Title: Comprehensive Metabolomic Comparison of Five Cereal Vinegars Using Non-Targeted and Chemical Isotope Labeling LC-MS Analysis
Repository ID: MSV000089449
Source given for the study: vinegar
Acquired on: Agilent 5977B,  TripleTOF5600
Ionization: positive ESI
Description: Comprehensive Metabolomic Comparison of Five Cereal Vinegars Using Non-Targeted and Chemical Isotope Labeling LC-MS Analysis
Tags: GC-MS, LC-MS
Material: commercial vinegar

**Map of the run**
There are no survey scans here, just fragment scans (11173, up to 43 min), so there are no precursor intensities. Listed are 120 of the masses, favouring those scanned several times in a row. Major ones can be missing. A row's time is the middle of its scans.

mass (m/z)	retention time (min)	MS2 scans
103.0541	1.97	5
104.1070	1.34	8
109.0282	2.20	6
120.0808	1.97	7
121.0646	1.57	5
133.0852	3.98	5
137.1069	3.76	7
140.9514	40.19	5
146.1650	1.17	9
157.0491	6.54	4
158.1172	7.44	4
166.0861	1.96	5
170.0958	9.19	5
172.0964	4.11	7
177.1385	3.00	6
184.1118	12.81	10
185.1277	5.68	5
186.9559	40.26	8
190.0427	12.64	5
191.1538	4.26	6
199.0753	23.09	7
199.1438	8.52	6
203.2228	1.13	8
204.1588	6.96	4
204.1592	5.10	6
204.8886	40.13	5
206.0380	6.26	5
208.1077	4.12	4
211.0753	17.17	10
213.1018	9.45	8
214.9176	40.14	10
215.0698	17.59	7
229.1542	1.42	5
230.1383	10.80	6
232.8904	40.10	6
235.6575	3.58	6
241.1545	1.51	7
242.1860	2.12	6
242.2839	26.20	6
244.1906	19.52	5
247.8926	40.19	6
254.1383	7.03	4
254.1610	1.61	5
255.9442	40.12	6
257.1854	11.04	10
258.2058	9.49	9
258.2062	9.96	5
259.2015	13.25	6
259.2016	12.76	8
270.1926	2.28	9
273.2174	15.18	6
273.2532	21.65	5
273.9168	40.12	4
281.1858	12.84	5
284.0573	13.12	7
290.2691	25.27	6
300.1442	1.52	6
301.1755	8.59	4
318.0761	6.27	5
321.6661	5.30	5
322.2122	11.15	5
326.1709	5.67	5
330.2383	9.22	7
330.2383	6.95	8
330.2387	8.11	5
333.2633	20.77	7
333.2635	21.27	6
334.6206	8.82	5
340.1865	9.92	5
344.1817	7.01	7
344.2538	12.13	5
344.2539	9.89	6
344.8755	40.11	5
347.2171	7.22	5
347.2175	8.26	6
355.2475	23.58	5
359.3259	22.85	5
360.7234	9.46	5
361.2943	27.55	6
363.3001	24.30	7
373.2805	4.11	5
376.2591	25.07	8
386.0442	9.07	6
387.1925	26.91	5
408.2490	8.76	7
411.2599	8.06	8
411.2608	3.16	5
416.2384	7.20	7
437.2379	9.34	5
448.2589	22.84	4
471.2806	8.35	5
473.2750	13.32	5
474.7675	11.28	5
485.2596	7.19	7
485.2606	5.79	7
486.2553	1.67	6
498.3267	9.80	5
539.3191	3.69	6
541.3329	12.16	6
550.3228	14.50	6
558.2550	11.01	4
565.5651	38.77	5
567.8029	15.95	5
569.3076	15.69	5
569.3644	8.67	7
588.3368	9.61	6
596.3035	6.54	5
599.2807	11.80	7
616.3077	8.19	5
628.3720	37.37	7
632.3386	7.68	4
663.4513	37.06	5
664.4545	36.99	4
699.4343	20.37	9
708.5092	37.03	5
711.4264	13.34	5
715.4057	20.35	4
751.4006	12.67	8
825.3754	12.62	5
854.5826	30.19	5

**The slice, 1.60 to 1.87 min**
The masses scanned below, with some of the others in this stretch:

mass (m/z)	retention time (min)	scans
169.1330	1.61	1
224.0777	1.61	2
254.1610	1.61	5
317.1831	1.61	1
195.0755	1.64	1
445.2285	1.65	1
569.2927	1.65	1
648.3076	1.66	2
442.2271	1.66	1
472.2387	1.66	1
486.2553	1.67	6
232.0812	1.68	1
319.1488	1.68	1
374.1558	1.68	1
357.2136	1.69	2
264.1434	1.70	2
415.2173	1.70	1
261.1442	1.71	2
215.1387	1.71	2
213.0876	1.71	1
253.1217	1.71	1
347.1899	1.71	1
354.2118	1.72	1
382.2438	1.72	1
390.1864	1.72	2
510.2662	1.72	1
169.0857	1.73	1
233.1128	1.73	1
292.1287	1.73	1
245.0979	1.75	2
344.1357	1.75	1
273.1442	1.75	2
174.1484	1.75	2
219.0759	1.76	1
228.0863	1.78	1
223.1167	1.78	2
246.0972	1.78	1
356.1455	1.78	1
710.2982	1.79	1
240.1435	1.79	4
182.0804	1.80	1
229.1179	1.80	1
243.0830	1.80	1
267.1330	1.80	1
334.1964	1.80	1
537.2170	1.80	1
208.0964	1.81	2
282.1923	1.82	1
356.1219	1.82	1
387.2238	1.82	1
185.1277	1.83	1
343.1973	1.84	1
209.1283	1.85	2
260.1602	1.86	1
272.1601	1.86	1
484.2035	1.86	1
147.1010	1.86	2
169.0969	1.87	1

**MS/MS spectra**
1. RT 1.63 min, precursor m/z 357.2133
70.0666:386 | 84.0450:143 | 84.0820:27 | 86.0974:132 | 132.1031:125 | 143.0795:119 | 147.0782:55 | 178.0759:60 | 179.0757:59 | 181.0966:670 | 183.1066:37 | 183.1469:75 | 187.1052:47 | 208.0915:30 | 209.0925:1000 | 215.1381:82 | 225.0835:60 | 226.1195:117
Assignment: C16H29N4O5+; most likely C16H28N4O5 as [M+H]+. No structure assigned. Confidence 0.98.
Peak assignments:
  84.0450 C4H6NO+
  86.0974 C5H12N+
  132.1031 C6H14NO2+
  181.0966 C9H13N2O2+
  209.0925 C10H13N2O3+
  215.1381 C10H19N2O3+
  226.1195 C10H16N3O3+

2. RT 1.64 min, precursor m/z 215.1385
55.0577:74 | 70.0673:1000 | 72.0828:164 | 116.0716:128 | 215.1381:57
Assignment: Best ion formula, uncertain: C10H19N2O3+. The call may need more than this one scan. Much of the strong signal is not assigned to this ion.

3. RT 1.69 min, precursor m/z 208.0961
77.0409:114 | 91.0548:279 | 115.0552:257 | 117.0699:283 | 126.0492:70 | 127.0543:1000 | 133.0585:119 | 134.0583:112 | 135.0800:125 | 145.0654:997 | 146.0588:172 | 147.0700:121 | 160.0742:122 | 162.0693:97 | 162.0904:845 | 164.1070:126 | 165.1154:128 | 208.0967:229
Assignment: C11H14NO3+; most likely C11H13NO3 as [M+H]+. No structure assigned. Confidence 0.98.
Peak assignments:
  91.0548 C7H7+
  115.0552 C9H7+
  117.0699 C9H9+
  127.0543 C10H7+
  135.0800 C9H11O+
  145.0654 C10H9O+
  162.0904 C10H12NO+
  164.1070 C10H14NO+
  208.0967 precursor

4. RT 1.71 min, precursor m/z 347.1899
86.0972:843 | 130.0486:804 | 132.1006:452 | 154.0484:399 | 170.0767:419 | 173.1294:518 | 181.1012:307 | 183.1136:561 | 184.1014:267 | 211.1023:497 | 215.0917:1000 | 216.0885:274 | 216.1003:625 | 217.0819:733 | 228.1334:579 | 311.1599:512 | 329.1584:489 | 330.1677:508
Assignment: Fragments with one fitting formula: 86.0972 C5H12N+. No formula scored well. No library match.

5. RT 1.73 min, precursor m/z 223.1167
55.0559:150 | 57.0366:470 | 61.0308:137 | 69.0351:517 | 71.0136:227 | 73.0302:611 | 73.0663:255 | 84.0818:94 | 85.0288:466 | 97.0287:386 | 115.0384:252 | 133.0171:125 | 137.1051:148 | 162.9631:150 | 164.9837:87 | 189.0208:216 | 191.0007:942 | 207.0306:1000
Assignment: Fragments with one fitting formula: 84.0818 C5H10N+. No formula scored well. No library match.

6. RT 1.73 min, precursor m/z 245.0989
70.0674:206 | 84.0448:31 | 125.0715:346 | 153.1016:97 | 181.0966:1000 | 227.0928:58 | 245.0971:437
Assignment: No formula scored well. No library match.

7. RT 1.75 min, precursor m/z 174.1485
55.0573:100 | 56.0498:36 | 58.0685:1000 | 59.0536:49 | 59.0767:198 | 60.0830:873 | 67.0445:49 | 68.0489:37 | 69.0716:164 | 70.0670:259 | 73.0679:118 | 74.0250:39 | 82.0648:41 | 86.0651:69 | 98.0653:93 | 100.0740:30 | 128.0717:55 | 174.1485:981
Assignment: Best ion formula, uncertain: C9H20NO2+. The call may need more than this one scan. Much of the strong signal is not assigned to this ion.

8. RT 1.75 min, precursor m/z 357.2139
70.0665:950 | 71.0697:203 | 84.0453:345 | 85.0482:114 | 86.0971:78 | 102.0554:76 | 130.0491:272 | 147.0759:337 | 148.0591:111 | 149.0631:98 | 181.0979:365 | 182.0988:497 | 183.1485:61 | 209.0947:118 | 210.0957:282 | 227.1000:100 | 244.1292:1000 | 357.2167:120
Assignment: C16H29N4O5+; most likely C16H28N4O5 as [M+H]+. No structure assigned. Confidence 0.91.
Peak assignments:
  84.0453 C4H6NO+
  86.0971 C5H12N+
  102.0554 C4H8NO2+
  130.0491 C5H8NO3+
  147.0759 C5H11N2O3+
  181.0979 C9H13N2O2+
  183.1485 C10H19N2O+
  209.0947 C13H11N3+•
  244.1292 C10H18N3O4+
  357.2167 precursor
Structure candidates for C16H28N4O5 [M+H]+, most likely first:
  0.24 Leu-Pro-Gln, CC(C)CC(N)C(=O)N1CCCC1C(=O)NC(CCC(N)=O)C(=O)O
  0.15 Ile-Pro-Gln, CCC(C)C(N)C(=O)N1CCCC1C(=O)NC(CCC(N)=O)C(=O)O
  0.61 not listed

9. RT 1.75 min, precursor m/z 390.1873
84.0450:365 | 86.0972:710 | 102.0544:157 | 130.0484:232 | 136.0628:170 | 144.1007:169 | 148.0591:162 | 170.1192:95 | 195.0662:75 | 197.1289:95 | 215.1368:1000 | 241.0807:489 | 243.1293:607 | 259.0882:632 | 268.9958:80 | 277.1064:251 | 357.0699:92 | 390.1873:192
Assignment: Fragments with one fitting formula: 102.0544 C4H8NO2+, 86.0972 C5H12N+, 84.0450 C4H6NO+. No formula scored well. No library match.

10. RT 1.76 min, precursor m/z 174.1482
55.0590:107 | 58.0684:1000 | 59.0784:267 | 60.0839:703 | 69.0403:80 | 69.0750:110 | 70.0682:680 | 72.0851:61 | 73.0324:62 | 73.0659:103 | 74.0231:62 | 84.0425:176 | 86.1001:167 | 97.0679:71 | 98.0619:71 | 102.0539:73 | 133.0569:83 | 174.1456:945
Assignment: Fragments with one fitting formula: 74.0231 C2H4NO2+, 73.0659 C4H9O+. No formula scored well. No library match.

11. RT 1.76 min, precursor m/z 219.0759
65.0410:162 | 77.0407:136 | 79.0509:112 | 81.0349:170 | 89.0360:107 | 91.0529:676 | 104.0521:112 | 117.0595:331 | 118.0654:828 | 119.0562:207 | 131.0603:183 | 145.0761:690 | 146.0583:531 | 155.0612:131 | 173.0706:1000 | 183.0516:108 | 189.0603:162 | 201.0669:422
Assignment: Best ion formula, uncertain: C11H11N2O3+. The call may need more than this one scan. Confidence 0.79.
Peak assignments:
  118.0654 C8H8N+
  131.0603 C8H7N2+
  145.0761 C9H9N2+
  155.0612 C10H7N2+
  173.0706 C10H9N2O+
  201.0669 C11H9N2O2+

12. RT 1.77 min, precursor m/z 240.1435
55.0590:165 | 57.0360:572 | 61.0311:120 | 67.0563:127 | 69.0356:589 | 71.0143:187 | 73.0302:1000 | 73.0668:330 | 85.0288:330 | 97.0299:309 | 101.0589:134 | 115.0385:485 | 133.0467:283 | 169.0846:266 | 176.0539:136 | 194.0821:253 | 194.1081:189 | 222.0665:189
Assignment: No formula scored well. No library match.

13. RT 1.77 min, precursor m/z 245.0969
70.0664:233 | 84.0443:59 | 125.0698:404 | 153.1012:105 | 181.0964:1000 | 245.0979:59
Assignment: C10H17N2O3S+; most likely C10H16N2O3S as [M+H]+. No structure assigned. Confidence 0.95.
Peak assignments:
  84.0443 C4H6NO+
  181.0964 C9H13N2O2+
  245.0979 precursor
Structure candidates for C10H16N2O3S [M+H]+, most likely first:
  0.49 Cyclo(L-Pro-OMet), C[S+]([O-])CCC1NC(=O)C2CCCN2C1=O
  0.51 not listed

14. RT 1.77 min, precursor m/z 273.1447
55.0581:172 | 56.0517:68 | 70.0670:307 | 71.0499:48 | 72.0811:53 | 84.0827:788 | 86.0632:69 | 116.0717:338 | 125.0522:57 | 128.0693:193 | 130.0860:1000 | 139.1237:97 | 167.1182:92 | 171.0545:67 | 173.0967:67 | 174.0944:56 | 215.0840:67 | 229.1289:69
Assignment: Neutral losses: C8H13NO5 to 70.0670. Fragments with one fitting formula: 139.1237 C8H15N2+, 116.0717 C5H10NO2+, 72.0811 C4H10N+. No formula scored well. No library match.

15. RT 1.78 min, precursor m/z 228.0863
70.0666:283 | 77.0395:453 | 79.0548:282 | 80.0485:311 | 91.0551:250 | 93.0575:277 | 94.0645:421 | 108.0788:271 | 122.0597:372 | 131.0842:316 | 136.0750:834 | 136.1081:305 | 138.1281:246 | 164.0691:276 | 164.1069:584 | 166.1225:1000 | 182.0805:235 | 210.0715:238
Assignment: C10H14NO5+; most likely C10H13NO5 as [M+H]+. No structure assigned. Confidence 0.70.
Peak assignments:
  77.0395 C6H5+
  79.0548 C6H7+
  80.0485 C5H6N+
  91.0551 C7H7+
  93.0575 C6H7N+•
  94.0645 C6H8N+
  122.0597 C7H8NO+
  136.0750 C8H10NO+
  182.0805 C9H12NO3+

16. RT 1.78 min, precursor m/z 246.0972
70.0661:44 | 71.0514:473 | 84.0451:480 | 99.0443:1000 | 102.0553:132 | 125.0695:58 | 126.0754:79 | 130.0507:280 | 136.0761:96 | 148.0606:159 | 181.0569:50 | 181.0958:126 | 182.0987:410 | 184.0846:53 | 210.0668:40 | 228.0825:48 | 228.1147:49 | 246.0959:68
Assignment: [M+H]+ of C10H15NO6, probably 2-(4-oxopentanoylamino)pentanedioic acid, CC(=O)CCC(=O)NC(CCC(=O)O)C(=O)O. Confidence 0.73.
Peak assignments:
  70.0661 C4H8N+
  84.0451 C4H6NO+
  99.0443 C5H7O2+
  102.0553 C4H8NO2+
  130.0507 C5H8NO3+
  136.0761 C8H10NO+
  148.0606 C5H10NO4+
  246.0959 precursor
Structure candidates for C10H15NO6 [M+H]+, most likely first:
  0.73 2-(4-oxopentanoylamino)pentanedioic acid, CC(=O)CCC(=O)NC(CCC(=O)O)C(=O)O
  0.27 not listed

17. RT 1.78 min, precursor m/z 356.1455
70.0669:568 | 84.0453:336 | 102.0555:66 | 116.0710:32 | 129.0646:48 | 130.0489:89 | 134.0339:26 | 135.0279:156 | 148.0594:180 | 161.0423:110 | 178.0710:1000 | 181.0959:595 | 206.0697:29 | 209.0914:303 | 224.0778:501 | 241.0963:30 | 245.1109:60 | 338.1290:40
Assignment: Fragments with one fitting formula: 102.0555 C4H8NO2+, 84.0453 C4H6NO+. No formula scored well. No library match.

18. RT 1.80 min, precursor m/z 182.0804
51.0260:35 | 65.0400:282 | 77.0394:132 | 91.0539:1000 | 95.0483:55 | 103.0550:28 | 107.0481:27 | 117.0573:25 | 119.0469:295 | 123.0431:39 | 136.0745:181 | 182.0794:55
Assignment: Tyrosine, C9H11NO3, [M+H]+, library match (level 2). SMILES NC(Cc1ccc(O)cc1)C(=O)O.
Peak assignments:
  77.0394 C6H5+ phenyl
  91.0539 C7H7+ benzyl/tropylium
  95.0483 C6H7O+
  103.0550 C8H7+
  107.0481 C7H7O+ hydroxybenzyl
  123.0431 C7H7O2+
  182.0794 precursor

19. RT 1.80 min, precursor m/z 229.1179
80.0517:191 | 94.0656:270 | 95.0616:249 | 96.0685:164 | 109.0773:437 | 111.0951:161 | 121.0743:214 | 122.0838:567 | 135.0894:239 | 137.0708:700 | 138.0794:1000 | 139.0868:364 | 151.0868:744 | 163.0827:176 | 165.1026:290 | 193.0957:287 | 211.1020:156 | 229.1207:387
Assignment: C10H17N2O4+; most likely C10H16N2O4 as [M+H]+. No structure assigned. Confidence 0.94.
Peak assignments:
  94.0656 C6H8N+
  95.0616 C5H7N2+
  109.0773 C6H9N2+
  122.0838 C7H10N2+•
  137.0708 C7H9N2O+
  138.0794 C7H10N2O+•
  139.0868 C7H11N2O+
  151.0868 C8H11N2O+
  165.1026 C9H13N2O+
  229.1207 precursor
Structure candidates for C10H16N2O4 [M+H]+, most likely first:
  0.19 1-(5,6-dimethylpyrazin-2-yl)butane-1,2,3,4-tetrol, Cc1ncc(C(O)C(O)C(O)CO)nc1C
  0.81 not listed

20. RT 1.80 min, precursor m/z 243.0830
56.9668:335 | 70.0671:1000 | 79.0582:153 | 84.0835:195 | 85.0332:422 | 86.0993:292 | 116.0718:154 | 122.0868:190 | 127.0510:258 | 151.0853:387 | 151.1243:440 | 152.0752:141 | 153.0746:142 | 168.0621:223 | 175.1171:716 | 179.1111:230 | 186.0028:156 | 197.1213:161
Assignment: Fragments with one fitting formula: 151.1243 C9H15N2+, 116.0718 C5H10NO2+. No formula scored well. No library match.

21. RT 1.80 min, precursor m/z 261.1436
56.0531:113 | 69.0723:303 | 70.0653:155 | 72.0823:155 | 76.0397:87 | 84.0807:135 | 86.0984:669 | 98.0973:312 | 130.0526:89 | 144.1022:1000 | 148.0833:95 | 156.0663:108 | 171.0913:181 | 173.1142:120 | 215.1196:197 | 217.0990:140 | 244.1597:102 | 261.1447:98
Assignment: C11H21N2O5+; most likely C11H20N2O5 as [M+H]+. No structure assigned. Confidence 0.94.
Peak assignments:
  70.0653 C4H8N+
  76.0397 C2H6NO2+
  84.0807 C5H10N+
  98.0973 C6H12N+
  144.1022 C7H14NO2+
  156.0663 C7H10NO3+
  171.0913 C11H11N2+
  261.1447 precursor

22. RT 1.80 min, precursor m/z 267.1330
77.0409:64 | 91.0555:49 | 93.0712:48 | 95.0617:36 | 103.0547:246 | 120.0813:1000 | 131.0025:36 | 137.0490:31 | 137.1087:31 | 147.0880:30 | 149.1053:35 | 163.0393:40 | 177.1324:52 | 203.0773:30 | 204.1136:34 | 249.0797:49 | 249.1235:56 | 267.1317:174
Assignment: C13H19N2O4+; most likely C13H18N2O4 as [M+H]+. No structure assigned. Confidence 0.79. Class: Carboxylic acids and derivatives.
Peak assignments:
  91.0555 C7H7+
  93.0712 C7H9+
  103.0547 C8H7+
  120.0813 C8H10N+
  163.0393 C9H7O3+
  249.1235 C13H17N2O3+
  267.1317 precursor

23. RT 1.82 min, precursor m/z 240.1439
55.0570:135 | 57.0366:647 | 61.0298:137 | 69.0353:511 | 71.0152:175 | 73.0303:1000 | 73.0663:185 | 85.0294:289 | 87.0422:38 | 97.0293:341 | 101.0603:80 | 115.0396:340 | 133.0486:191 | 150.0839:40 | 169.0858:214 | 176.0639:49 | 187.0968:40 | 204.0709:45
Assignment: C9H22NO6+; most likely C9H18O6 as [M+NH4]+. No structure assigned. Much of the strong signal is not assigned to this ion.

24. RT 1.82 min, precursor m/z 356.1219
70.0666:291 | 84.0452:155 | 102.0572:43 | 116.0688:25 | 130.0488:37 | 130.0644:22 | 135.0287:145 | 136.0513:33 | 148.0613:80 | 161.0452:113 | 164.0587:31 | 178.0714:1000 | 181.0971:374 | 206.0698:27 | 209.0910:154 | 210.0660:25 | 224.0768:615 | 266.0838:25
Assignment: C13H18N5O7+; most likely C13H17N5O7 as [M+H]+. No structure assigned. Confidence 0.95.
Peak assignments:
  84.0452 C4H6NO+
  135.0287 C4H7O5+
  181.0971 C9H13N2O2+

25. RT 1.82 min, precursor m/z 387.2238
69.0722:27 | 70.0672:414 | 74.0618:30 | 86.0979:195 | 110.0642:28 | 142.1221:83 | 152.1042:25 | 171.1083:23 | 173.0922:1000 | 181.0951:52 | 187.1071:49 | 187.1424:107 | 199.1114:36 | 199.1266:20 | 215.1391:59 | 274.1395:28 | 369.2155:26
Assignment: C17H31N4O6+; most likely C17H30N4O6 as [M+H]+. No structure assigned. Confidence 0.98.
Peak assignments:
  142.1221 C8H16NO+
  173.0922 C7H13N2O3+
  187.1071 C8H15N2O3+
  215.1391 C10H19N2O3+

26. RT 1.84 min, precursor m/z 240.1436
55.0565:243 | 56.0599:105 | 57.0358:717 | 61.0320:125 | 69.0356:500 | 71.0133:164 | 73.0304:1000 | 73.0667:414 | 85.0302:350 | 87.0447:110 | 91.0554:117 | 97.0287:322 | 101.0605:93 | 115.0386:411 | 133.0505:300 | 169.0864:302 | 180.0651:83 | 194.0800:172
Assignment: C9H22NO6+; most likely C9H18O6 as [M+NH4]+. No structure assigned. Much of the strong signal is not assigned to this ion.

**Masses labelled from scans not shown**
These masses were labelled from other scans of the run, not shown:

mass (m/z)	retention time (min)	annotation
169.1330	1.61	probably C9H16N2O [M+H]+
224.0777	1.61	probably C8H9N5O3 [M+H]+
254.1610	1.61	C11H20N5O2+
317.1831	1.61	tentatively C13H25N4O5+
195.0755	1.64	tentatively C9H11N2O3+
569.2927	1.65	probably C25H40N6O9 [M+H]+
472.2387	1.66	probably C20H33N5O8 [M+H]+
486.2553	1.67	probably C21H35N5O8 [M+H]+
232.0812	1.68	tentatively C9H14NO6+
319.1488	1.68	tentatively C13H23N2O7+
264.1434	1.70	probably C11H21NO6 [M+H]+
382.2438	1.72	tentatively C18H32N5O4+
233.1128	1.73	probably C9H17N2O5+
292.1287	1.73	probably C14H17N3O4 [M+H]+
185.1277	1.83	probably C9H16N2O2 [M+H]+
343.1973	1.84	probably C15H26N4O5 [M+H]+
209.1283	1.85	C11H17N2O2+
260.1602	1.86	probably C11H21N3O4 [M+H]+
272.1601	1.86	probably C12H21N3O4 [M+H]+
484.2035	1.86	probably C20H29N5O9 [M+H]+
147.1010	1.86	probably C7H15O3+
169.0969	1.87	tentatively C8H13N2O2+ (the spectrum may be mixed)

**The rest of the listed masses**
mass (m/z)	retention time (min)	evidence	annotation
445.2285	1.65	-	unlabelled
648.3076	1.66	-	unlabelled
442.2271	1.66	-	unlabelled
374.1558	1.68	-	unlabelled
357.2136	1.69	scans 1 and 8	probably C16H28N4O5 [M+H]+
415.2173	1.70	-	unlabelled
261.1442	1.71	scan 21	probably C11H20N2O5 [M+H]+
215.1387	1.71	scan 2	tentatively C10H19N2O3+ (the spectrum may be mixed)
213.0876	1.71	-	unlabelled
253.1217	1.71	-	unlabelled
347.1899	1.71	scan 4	unlabelled
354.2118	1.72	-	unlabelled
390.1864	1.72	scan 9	unlabelled
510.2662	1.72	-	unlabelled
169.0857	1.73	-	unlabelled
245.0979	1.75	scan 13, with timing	probably C10H16N2O3S [M+H]+, though it may just be [M+Na]+ of the molecule that gives 240.1435 (C9H18O6)
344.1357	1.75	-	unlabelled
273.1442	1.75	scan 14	unlabelled
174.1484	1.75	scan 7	tentatively C9H20NO2+ (the spectrum may be mixed)
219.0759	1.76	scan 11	tentatively C11H11N2O3+
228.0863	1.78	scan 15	probably C10H13NO5 [M+H]+
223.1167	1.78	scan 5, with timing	probably [M+H]+ of the molecule that gives 240.1435 (C9H18O6)
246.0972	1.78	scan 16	likely 2-(4-oxopentanoylamino)pentanedioic acid, C10H15NO6 [M+H]+
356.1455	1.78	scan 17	unlabelled
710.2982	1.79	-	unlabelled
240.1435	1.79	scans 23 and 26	probably C9H18O6 [M+NH4]+ (the spectrum may be mixed)
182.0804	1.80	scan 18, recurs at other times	putatively Tyrosine, C9H11NO3 [M+H]+ (perhaps background, or a peak's tail)
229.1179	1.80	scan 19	probably C10H16N2O4 [M+H]+
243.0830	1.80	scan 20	unlabelled
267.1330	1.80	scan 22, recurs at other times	probably C13H18N2O4 [M+H]+ (perhaps background, or a peak's tail)
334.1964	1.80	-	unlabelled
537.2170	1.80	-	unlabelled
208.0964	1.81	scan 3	probably C11H13NO3 [M+H]+
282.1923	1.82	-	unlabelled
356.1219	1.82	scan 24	probably C13H17N5O7 [M+H]+
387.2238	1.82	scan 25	probably C17H30N4O6 [M+H]+

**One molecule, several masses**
- At 1.79 min, 2 masses probably come from one molecule, C9H18O6: 240.1435 [M+NH4]+ and 223.1167 [M+H]+.